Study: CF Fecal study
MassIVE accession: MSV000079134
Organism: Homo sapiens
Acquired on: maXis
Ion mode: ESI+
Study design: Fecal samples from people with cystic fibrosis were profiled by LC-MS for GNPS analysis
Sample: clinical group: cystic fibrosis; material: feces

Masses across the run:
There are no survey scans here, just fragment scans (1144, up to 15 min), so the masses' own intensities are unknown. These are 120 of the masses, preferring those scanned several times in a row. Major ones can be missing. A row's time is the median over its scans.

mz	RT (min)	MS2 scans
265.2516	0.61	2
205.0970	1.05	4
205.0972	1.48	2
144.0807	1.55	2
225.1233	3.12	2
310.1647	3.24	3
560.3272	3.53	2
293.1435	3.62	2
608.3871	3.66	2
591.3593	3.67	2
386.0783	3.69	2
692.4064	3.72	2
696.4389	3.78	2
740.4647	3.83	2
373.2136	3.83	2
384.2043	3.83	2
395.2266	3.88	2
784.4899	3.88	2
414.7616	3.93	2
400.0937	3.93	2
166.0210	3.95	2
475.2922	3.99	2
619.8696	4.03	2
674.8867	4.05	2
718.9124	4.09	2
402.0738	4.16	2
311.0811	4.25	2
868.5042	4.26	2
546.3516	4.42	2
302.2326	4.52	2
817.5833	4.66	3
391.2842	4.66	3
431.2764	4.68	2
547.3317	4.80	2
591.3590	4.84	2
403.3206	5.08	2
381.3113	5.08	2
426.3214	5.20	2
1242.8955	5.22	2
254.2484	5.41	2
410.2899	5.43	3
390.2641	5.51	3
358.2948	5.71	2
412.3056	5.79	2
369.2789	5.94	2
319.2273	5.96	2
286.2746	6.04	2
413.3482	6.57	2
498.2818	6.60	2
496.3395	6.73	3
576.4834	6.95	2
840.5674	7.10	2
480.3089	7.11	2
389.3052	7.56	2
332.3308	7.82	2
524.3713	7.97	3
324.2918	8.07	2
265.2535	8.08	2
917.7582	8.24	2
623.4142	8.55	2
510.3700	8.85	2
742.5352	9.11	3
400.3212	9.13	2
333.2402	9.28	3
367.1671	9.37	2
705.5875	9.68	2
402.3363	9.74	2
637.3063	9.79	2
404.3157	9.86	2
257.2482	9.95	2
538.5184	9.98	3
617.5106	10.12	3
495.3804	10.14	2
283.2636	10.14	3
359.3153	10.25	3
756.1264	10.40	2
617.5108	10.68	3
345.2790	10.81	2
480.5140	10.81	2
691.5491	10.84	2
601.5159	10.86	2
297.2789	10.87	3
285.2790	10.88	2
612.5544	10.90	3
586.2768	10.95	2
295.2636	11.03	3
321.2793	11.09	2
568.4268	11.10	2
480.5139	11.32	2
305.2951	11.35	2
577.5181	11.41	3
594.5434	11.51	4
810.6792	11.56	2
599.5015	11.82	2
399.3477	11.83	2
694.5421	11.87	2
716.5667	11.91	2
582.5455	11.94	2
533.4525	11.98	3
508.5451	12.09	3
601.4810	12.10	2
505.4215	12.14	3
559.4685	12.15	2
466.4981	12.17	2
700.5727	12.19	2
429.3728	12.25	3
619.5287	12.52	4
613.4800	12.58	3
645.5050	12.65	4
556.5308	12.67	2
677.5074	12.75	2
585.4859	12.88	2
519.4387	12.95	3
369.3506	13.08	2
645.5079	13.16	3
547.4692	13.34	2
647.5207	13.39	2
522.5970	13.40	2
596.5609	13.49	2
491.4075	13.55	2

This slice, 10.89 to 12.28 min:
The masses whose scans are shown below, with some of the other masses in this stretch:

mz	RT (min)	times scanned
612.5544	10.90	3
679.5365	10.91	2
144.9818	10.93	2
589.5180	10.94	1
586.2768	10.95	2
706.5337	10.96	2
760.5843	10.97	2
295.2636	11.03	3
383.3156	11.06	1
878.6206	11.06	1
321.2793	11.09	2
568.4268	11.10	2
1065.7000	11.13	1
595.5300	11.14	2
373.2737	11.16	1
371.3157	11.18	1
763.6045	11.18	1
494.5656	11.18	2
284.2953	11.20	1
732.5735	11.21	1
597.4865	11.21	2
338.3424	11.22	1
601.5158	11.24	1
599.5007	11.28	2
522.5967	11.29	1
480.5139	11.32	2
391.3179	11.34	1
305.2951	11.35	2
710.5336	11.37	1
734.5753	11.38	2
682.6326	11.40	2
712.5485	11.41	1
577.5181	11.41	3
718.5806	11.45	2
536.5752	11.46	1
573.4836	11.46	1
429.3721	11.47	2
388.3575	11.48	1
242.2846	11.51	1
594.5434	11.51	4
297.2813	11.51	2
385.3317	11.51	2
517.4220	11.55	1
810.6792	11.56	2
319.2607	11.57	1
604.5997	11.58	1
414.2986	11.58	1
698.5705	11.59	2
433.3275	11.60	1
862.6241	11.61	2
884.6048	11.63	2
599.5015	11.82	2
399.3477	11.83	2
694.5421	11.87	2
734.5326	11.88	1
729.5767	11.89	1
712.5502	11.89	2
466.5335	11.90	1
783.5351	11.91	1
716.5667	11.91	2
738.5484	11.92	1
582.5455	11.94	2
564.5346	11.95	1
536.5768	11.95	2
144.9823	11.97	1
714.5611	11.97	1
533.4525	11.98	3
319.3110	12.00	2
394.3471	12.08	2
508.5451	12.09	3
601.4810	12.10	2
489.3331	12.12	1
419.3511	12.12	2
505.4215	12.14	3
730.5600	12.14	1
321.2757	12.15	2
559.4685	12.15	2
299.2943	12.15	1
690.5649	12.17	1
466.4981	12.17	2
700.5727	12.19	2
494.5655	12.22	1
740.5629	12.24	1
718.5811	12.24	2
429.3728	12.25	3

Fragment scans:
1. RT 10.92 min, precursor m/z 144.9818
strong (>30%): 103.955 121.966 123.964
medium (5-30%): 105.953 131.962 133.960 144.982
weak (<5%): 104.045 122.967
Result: Reads as inorganic or metal-containing ion. Estimated probability 0.80.

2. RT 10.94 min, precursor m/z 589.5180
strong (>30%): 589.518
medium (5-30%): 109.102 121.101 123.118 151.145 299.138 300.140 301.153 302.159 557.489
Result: Ion formula C38H69O4+; adduct and structure open. A better scan would help confirm this.

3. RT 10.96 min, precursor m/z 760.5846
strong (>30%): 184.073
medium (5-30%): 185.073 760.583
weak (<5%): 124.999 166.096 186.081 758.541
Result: phosphatidylcholine; PC 34:1; C42H82NO8P; [M+H]+. Sum composition; the individual chains are not resolved.
Peak assignments: 760.583 precursor | 184.073 C5H15NO4P+

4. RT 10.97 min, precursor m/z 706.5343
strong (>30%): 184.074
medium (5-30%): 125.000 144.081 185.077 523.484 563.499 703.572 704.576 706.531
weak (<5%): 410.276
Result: PC 30:0, C38H76NO8P, [M+H]+; phosphatidylcholine by its class-specific fragments.
Peak assignments: 706.531 precursor | 563.499 C36H67O4+ | 523.484 C37H63O+ | 184.074 C5H15NO4P+ | 144.081 C10H10N+ | 125.000 C2H6O4P+

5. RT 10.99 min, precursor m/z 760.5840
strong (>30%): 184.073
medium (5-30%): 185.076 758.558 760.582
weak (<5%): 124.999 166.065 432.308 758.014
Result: Lipid: PC 34:1 (C42H82NO8P, [M+H]+). Only the total of carbons and double bonds is known.
Peak assignments: 760.582 precursor | 184.073 C5H15NO4P+ | 124.999 C2H6O4P+

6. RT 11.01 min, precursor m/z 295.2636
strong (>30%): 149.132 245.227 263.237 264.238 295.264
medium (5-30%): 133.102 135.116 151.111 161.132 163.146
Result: Ion formula C19H35O2+; adduct and structure open. Estimated probability 1.00.
Peak assignments: 295.264 precursor | 263.237 C18H31O+ loss of CH4O | 245.227 C18H29+ | 161.132 C12H17+ | 151.111 C10H15O+ | 149.132 C11H17+ | 135.116 C10H15+ | 133.102 C10H13+

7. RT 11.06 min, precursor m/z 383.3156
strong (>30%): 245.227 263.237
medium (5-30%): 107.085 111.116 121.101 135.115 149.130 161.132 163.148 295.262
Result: Likely formula C23H42O4 ([M+H]+, ion C23H43O4+). Estimated probability 0.87.
Peak assignments: 295.262 C19H35O2+ loss of C4H8O2 | 263.237 C18H31O+ | 163.148 C12H19+ | 161.132 C12H17+ | 121.101 C9H13+ | 111.116 C8H15+ | 107.085 C8H11+
Candidates for C23H42O4 [M+H]+, with the chance of each: CCCCCCC(CC=CCCCCCCCC(=O)OC)OC(=O)CCC (in silico) (0.11) | 8-pentanoyloxyoctadec-9-enoic acid, CCCCCCCCC=CC(CCCCCCC(=O)O)OC(=O)CCCC (0.03) | something else (0.86)

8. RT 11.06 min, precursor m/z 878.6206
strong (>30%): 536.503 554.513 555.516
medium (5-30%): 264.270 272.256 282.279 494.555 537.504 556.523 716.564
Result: A weak lead: Hex2Cer 34:1;O3, C46H87NO14, [M+H]+. Estimated probability 0.72.
Peak assignments: 716.564 C40H78NO9+ | 556.523 C38H68O2+• | 554.513 C34H68NO4+ | 536.503 C34H66NO3+ | 282.279 C18H36NO+ | 264.270 C18H34N+

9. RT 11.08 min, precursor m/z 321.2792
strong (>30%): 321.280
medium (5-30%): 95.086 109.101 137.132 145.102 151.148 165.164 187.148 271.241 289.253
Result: Likely formula C21H36O2 ([M+H]+, ion C21H37O2+). Estimated probability 0.96.
Peak assignments: 321.280 precursor | 289.253 C20H33O+ loss of CH4O | 271.241 C20H31+ | 165.164 C12H21+ | 151.148 C11H19+ | 145.102 C11H13+ | 137.132 C10H17+ | 109.101 C8H13+ | 95.086 C7H11+

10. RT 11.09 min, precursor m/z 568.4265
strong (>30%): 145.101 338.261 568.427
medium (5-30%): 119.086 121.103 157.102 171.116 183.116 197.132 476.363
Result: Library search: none. Formula: undetermined. Fragments with one fitting formula: 157.102 C12H13+, 145.101 C11H13+, 119.086 C9H11+.

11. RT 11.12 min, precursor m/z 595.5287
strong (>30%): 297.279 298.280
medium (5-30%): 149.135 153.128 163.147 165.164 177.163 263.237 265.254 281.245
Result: Likely formula C37H70O5 ([M+H]+, ion C37H71O5+). Estimated probability 0.92. Likely class: Fatty Acyls.
Peak assignments: 297.279 C19H37O2+ | 281.245 C18H33O2+ | 265.254 C18H33O+ | 263.237 C18H31O+ | 177.163 C13H21+ | 165.164 C12H21+ | 163.147 C12H19+ | 153.128 C10H17O+

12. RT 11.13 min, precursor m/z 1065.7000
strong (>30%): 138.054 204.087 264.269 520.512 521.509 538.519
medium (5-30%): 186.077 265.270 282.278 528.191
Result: Tentatively CCCCCCCCCCCCCC=CC(O)C(COC1OC(CO)C(OC2OC(CO)C(O)C(OC3OC(CO)C(O)C(O)C3NC(C)=O)C2O)C(O)C1O)NC(=O)CCCCCCCCCCCCCCC or a related isomer (C54H100N2O18, [M+H]+). Estimated probability 0.52.
Peak assignments: 282.278 C18H36NO+ | 264.269 C18H34N+ | 204.087 C8H14NO5+ | 186.077 C8H12NO4+ | 138.054 C7H8NO2+
Candidates for C54H100N2O18 [M+H]+, with the chance of each: CCCCCCCCCCCCCC=CC(O)C(COC1OC(CO)C(OC2OC(CO)C(O)C(OC3OC(CO)C(O)C(O)C3NC(C)=O)C2O)C(O)C1O)NC(=O)CCCCCCCCCCCCCCC (0.18) | GA2 d18:1/16:0, CCCCCCCCCCCCCC=CC(O)C(COC1OC(CO)C(OC2OC(CO)C(OC3OC(CO)C(O)C(O)C3NC(C)=O)C(O)C2O)C(O)C1O)NC(=O)CCCCCCCCCCCCCCC (0.17) | something else (0.65)

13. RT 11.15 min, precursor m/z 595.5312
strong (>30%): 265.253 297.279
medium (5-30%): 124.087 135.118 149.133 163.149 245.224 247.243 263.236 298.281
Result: Likely formula C37H70O5 ([M+H]+, ion C37H71O5+). Estimated probability 0.92.
Peak assignments: 297.279 C19H37O2+ | 265.253 C18H33O+ | 263.236 C18H31O+ | 247.243 C18H31+ | 163.149 C12H19+ | 149.133 C11H17+ | 135.118 C10H15+

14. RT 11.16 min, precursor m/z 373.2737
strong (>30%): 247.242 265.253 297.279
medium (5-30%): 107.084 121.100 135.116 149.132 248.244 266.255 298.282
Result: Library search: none. Tentative formulas, best first: C24H37O3+, score 0.69. Under C24H37O3+: assigned product ions: 265.253 C18H33O+, 247.242 C18H31+, 149.132 C11H17+, 135.116 C10H15+, 121.100 C9H13+, 107.084 C8H11+.

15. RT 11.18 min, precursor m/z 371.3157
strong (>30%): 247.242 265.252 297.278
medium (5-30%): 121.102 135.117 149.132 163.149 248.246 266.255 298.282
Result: Likely formula C22H42O4 ([M+H]+, ion C22H43O4+). Estimated probability 0.99.
Peak assignments: 297.278 C19H37O2+ loss of C3H6O2 | 265.252 C18H33O+ | 163.149 C12H19+ | 149.132 C11H17+ | 135.117 C10H15+ | 121.102 C9H13+
Candidates for C22H42O4 [M+H]+, with the chance of each: methyl 12-propanoyloxyoctadecanoate, CCCCCCC(CCCCCCCCCCC(=O)OC)OC(=O)CC (0.10) | CCCCCCCCCC(CCCCCCCC(=O)OC)OC(=O)CC (in silico) (0.05) | CCCCCCCCC(CCCCCCCCC(=O)OC)OC(=O)CC (in silico) (0.04) | something else (0.81)

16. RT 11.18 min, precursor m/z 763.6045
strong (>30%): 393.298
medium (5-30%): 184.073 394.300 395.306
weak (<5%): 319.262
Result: Elutes with scan 15, and the two masses fit one molecule, C22H42O4, as [M+H]+ there and [2M+Na]+ here. The ion is then C44H84NaO8+.

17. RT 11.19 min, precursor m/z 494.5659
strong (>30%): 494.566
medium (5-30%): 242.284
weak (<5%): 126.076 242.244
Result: Ion formula C34H72N+; adduct and structure open. Estimated probability 0.99. Likely class: Organonitrogen compounds.
Peak assignments: 494.566 precursor | 242.284 C16H36N+

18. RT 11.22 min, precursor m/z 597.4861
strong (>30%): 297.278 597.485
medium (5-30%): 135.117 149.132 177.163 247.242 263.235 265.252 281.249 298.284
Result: Ion formula probably C39H65O4+. Another ion of the same compound would help confirm this. Estimated probability 0.73.
Peak assignments: 597.485 precursor | 297.278 C19H37O2+ | 281.249 C18H33O2+ | 265.252 C18H33O+ | 263.235 C18H31O+ | 247.242 C18H31+ | 177.163 C13H21+ | 149.132 C11H17+ | 135.117 C10H15+

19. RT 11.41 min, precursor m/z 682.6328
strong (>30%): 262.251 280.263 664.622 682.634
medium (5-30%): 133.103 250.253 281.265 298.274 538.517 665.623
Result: Ion formula C42H84NO5+; adduct and structure open.

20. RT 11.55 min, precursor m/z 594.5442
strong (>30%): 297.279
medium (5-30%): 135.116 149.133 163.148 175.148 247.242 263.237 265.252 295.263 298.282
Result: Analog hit: DG 36:3 | [M+NH4]+ | delta -42.0106 | -C2H2O. Likely C37H68O4, observed as [M+NH4]+. The formula is firmer than the structure.
Peak assignments: 297.279 C19H37O2+ | 295.263 C19H35O2+ | 265.252 C18H33O+ | 263.237 C18H31O+ | 247.242 C18H31+ | 175.148 C13H19+ | 163.148 C12H19+ | 149.133 C11H17+ | 135.116 C10H15+

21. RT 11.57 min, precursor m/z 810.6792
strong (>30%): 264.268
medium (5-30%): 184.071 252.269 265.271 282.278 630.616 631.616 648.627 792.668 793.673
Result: hexosylceramide; HexCer 18:1;O2/24:1; C48H91NO8; [M+H]+.
Peak assignments: 792.668 C48H90NO7+ loss of H2O | 648.627 C42H82NO3+ | 631.616 C46H79+ | 630.616 C42H80NO2+ | 282.278 C18H36NO+ | 264.268 C18H34N+ | 252.269 C17H34N+

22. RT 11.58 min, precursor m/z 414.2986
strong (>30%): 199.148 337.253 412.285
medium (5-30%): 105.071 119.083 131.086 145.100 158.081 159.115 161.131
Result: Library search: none. Formula: undetermined. Fragments with one fitting formula: 131.086 C10H11+, 105.071 C8H9+.

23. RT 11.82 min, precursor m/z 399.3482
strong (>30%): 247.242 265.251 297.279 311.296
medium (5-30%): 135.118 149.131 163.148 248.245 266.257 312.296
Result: Likely formula C24H46O4 ([M+H]+, ion C24H47O4+). Estimated probability 0.97.
Peak assignments: 311.296 C20H39O2+ loss of C4H8O2 | 297.279 C19H37O2+ | 265.251 C18H33O+ | 163.148 C12H19+ | 135.118 C10H15+

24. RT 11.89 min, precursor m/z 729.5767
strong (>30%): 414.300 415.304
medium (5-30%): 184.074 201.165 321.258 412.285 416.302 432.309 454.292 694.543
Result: Ion formula C44H77N2O6+; adduct and structure open. Another ion of the same compound would help confirm this. Estimated probability 0.93.
Peak assignments: 694.543 C44H72NO5+ loss of H2O + NH3 | 432.309 C26H42NO4+ | 414.300 C26H40NO3+ | 412.285 C26H38NO3+ | 321.258 C24H33+ | 201.165 C15H21+

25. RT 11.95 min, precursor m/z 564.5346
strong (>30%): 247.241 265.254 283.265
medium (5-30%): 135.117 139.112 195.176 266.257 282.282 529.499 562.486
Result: Ion formula C36H70NO3+; adduct and structure open. Estimated probability 0.99.
Peak assignments: 529.499 C36H65O2+ loss of H2O + NH3 | 283.265 C18H35O2+ | 265.254 C18H33O+ | 247.241 C18H31+ | 195.176 C13H23O+ | 139.112 C9H15O+ | 135.117 C10H15+

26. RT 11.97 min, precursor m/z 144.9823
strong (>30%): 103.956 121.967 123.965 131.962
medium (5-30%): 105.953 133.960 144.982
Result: Reads as inorganic or metal-containing ion. Estimated probability 0.80.

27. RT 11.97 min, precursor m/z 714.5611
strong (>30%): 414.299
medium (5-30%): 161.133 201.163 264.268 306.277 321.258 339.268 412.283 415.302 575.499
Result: Likely formula C44H75NO6 ([M+H]+, ion C44H76NO6+). Estimated probability 0.84. Likely class: Steroids and steroid derivatives. A better scan would help confirm this.
Peak assignments: 575.499 C37H67O4+ | 414.299 C26H40NO3+ | 412.283 C26H38NO3+ | 339.268 C24H35O+ | 321.258 C24H33+ | 306.277 C20H36NO+ | 264.268 C18H34N+ | 201.163 C15H21+ | 161.133 C12H17+

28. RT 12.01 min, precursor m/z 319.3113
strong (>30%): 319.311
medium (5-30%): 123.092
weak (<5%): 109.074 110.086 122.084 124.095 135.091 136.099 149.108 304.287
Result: Tentatively N,N-dimethyl-1-tetradecylpyridin-1-ium-4-amine, CCCCCCCCCCCCCC[n+]1ccc(N(C)C)cc1 or a related isomer (C21H39N2, [M]+). A better scan would help confirm this. Estimated probability 0.68.
Peak assignments: 319.311 precursor | 304.287 C20H36N2+• | 149.108 C9H13N2+ | 136.099 C8H12N2+• | 135.091 C8H11N2+ | 123.092 C7H11N2+ | 122.084 C7H10N2+•

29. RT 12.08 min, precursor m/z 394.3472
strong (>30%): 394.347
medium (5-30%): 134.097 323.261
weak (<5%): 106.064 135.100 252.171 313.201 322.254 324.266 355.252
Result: [M+H]+ of C28H43N; best candidate, uncertain: DODPA, CC(C)(C)CC(C)(C)c1ccc(Nc2ccc(C(C)(C)CC(C)(C)C)cc2)cc1. Estimated probability 0.70.
Peak assignments: 394.347 precursor | 323.261 C23H33N+• | 322.254 C23H32N+ loss of C5H12 | 134.097 C9H12N+
Candidates for C28H43N [M+H]+, with the chance of each: DODPA, CC(C)(C)CC(C)(C)c1ccc(Nc2ccc(C(C)(C)CC(C)(C)C)cc2)cc1 (0.70) | CCCCCC(C)(C)c1ccc(Nc2ccc(C(C)(C)CCCCC)cc2)cc1 (0.12) | CCC(C)(C)C(C)(C)c1ccc(Nc2ccc(C(C)(C)C(C)(C)CC)cc2)cc1 (0.04) | something else (0.14)

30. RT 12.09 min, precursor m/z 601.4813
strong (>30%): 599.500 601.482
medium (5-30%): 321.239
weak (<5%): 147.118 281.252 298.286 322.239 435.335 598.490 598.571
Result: Ion formula probably C36H66NaO5+. A better scan would help confirm this.

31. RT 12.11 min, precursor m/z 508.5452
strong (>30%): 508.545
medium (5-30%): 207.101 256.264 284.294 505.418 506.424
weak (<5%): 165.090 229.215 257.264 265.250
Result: Likely formula C34H69NO ([M+H]+, ion C34H70NO+).

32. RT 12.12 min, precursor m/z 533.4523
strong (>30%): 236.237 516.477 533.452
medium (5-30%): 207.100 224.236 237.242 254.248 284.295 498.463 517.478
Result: Ion formula probably C32H62NaO4+. Another ion of the same compound would help confirm this. Much of the strong signal is not assigned to this ion.

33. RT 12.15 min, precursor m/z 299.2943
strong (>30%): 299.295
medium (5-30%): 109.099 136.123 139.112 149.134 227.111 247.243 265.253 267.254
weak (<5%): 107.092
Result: Likely formula C19H38O2 ([M+H]+, ion C19H39O2+).

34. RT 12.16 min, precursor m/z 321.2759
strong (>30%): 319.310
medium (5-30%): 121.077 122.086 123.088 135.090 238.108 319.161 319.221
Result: Elutes with scan 33, and together they fit one molecule, C19H38O2, as [M+H]+ there and [M+Na]+ here. So this ion is probably C19H38NaO2+.

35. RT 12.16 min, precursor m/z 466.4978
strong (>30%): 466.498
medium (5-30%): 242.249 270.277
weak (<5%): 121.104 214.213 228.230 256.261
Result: Tentatively N-tetradecylheptadecanamide, CCCCCCCCCCCCCCCCC(=O)NCCCCCCCCCCCCCC or a related isomer (C31H63NO, [M+H]+). Estimated probability 0.51.
Peak assignments: 466.498 precursor | 270.277 C17H36NO+ | 242.249 C15H32NO+
Candidates for C31H63NO [M+H]+, with the chance of each: N-tetradecylheptadecanamide, CCCCCCCCCCCCCCCCC(=O)NCCCCCCCCCCCCCC (0.27) | CCCCCCCCCCCCCCCCCCNC(=O)CCCCCCCCCCCC (in silico) (0.04) | N-pentylhexacosanamide, CCCCCCCCCCCCCCCCCCCCCCCCCC(=O)NCCCCC (0.03) | something else (0.66)

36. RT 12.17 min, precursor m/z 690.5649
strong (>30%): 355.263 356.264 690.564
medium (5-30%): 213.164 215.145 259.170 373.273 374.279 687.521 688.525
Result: [M+NH4]+ of C42H72O6; probably CCCCCCCCC=CCCCCCCCC(=O)OC1CCC2(C)C(C1)CC(O)C1C2CC(O)C2(C)C(C(C)CCC(=O)O)CCC12 or a near isomer. Estimated probability 0.76.
Peak assignments: 690.564 precursor | 373.273 C24H37O3+ | 355.263 C24H35O2+ | 259.170 C17H23O2+ | 213.164 C16H21+
Candidates for C42H72O6 [M+NH4]+, with the chance of each: CCCCCCCCC=CCCCCCCCC(=O)OC1CCC2(C)C(C1)CC(O)C1C2CC(O)C2(C)C(C(C)CCC(=O)O)CCC12 (0.21) | something else (0.79)

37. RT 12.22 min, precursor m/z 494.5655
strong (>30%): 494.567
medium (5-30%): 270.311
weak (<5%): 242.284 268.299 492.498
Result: Tentatively Dihexadecyldimethylammonium, CCCCCCCCCCCCCCCC[N+](C)(C)CCCCCCCCCCCCCCCC or a related isomer (C34H72N, [M]+).

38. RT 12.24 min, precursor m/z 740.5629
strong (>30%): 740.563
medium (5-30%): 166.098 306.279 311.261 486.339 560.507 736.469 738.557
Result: Likely formula C42H77NO9 ([M+H]+, ion C42H78NO9+). A better scan would help confirm this. Estimated probability 0.71.
Peak assignments: 560.507 C36H66NO3+ | 486.339 C26H48NO7+ | 311.261 C22H33N+• | 306.279 C20H36NO+ | 166.098 C10H14O2+•

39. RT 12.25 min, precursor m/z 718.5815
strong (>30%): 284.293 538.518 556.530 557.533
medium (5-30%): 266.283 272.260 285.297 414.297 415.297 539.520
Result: A weak lead: HexCer 34:0;O3, C40H79NO9, [M+H]+. Estimated probability 0.56.
Peak assignments: 557.533 C38H69O2+ | 556.530 C34H70NO4+ | 538.518 C34H68NO3+ | 284.293 C18H38NO+ | 272.260 C16H34NO2+ | 266.283 C18H36N+

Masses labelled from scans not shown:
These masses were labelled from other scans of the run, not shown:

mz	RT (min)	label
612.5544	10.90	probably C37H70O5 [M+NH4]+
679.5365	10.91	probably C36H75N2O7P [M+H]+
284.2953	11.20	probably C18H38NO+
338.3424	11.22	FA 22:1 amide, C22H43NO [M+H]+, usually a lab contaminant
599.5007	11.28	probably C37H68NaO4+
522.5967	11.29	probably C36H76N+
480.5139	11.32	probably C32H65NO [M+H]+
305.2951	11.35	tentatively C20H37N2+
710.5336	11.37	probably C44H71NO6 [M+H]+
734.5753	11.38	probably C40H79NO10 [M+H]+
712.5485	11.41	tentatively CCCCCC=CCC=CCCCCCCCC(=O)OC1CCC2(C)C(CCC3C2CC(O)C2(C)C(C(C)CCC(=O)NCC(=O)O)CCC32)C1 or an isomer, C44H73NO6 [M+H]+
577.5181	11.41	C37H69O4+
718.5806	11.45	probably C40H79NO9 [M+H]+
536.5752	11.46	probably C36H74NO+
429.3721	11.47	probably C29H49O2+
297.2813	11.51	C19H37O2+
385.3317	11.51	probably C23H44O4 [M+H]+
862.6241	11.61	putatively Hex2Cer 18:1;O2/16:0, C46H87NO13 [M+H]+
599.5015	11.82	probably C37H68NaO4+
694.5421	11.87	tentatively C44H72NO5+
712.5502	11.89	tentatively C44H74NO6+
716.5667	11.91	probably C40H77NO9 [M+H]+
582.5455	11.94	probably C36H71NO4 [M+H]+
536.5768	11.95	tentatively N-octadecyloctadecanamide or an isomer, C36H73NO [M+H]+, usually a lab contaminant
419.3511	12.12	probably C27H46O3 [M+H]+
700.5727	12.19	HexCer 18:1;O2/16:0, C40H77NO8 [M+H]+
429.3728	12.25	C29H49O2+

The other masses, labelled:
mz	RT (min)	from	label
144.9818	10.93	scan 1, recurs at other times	probably an inorganic or metal-containing ion (perhaps background, or a peak's tail)
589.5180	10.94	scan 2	probably C38H69O4+
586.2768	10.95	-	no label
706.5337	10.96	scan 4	PC 30:0, C38H76NO8P [M+H]+
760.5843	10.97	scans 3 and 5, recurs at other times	PC 34:1, C42H82NO8P [M+H]+ (perhaps background, or a peak's tail)
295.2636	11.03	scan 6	C19H35O2+
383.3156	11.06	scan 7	probably C23H42O4 [M+H]+
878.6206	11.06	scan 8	tentatively Hex2Cer 34:1;O3, C46H87NO14 [M+H]+
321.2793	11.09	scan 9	probably C21H36O2 [M+H]+
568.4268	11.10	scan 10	no label
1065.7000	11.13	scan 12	tentatively CCCCCCCCCCCCCC=CC(O)C(COC1OC(CO)C(OC2OC(CO)C(O)C(OC3OC(CO)C(O)C(O)C3NC(C)=O)C2O)C(O)C1O)NC(=O)CCCCCCCCCCCCCCC or an isomer, C54H100N2O18 [M+H]+
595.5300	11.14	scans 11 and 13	probably C37H70O5 [M+H]+
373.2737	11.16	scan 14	no label
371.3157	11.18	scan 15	probably C22H42O4 [M+H]+
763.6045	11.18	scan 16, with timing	probably [2M+Na]+ of the molecule that gives 371.3157 (C22H42O4)
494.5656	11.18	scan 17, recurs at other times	C34H72N+ (perhaps background, or a peak's tail)
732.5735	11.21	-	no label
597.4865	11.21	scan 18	tentatively C39H65O4+
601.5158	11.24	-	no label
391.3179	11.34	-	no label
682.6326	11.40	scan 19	probably C42H84NO5+
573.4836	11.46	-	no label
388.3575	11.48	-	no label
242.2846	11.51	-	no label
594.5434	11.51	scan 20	probably C37H68O4 [M+NH4]+
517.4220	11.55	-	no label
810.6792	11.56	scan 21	HexCer 18:1;O2/24:1, C48H91NO8 [M+H]+
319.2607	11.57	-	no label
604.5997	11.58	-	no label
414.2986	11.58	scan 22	no label
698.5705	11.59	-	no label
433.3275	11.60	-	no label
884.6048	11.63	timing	probably [M+Na]+ of the molecule that gives 862.6241 (putatively Hex2Cer 18:1;O2/16:0)
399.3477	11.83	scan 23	probably C24H46O4 [M+H]+
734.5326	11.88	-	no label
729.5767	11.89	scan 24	probably C44H77N2O6+
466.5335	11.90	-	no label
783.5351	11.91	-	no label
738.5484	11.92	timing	probably [M+Na]+ of the molecule that gives 716.5667 (C40H77NO9)
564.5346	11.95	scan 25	C36H70NO3+
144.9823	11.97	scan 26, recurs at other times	probably an inorganic or metal-containing ion (perhaps background, or a peak's tail)
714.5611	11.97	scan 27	probably C44H75NO6 [M+H]+
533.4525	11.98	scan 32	tentatively C32H62NaO4+ (the spectrum may be mixed)
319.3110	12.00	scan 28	tentatively N,N-dimethyl-1-tetradecylpyridin-1-ium-4-amine or an isomer, C21H39N2 [M]+, usually a lab contaminant
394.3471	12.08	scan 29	tentatively DODPA, C28H43N [M+H]+, usually a lab contaminant
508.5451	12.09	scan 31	probably C34H69NO [M+H]+
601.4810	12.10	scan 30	tentatively C36H66NaO5+
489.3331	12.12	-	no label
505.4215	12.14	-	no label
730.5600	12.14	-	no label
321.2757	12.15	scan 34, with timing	probably [M+Na]+ of the molecule that gives 299.2943 (C19H38O2)
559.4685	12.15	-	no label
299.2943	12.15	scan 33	probably C19H38O2 [M+H]+
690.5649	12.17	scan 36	likely CCCCCCCCC=CCCCCCCCC(=O)OC1CCC2(C)C(C1)CC(O)C1C2CC(O)C2(C)C(C(C)CCC(=O)O)CCC12 or an isomer, C42H72O6 [M+NH4]+
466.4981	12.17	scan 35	tentatively N-tetradecylheptadecanamide or an isomer, C31H63NO [M+H]+, usually a lab contaminant
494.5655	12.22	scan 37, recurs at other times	tentatively Dihexadecyldimethylammonium or an isomer, C34H72N [M]+, usually a lab contaminant (perhaps background, or a peak's tail)
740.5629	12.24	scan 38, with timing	probably C42H77NO9 [M+H]+, though it may just be [M+Na]+ of the molecule that gives 718.5811 (tentatively HexCer 34:0;O3)
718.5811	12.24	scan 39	tentatively HexCer 34:0;O3, C40H79NO9 [M+H]+

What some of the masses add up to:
- At 11.18 min, 2 masses probably come from one molecule, C22H42O4: 371.3157 [M+H]+ and 763.6045 [2M+Na]+.
- At 11.61 min, 2 masses probably come from one molecule, putatively Hex2Cer 18:1;O2/16:0 (C46H87NO13): 862.6241 [M+H]+ and 884.6048 [M+Na]+.
- At 11.91 min, 2 masses probably come from one molecule, C40H77NO9: 716.5667 [M+H]+ and 738.5484 [M+Na]+.
- At 12.15 min, 2 masses probably come from one molecule, C19H38O2: 299.2943 [M+H]+ and 321.2757 [M+Na]+.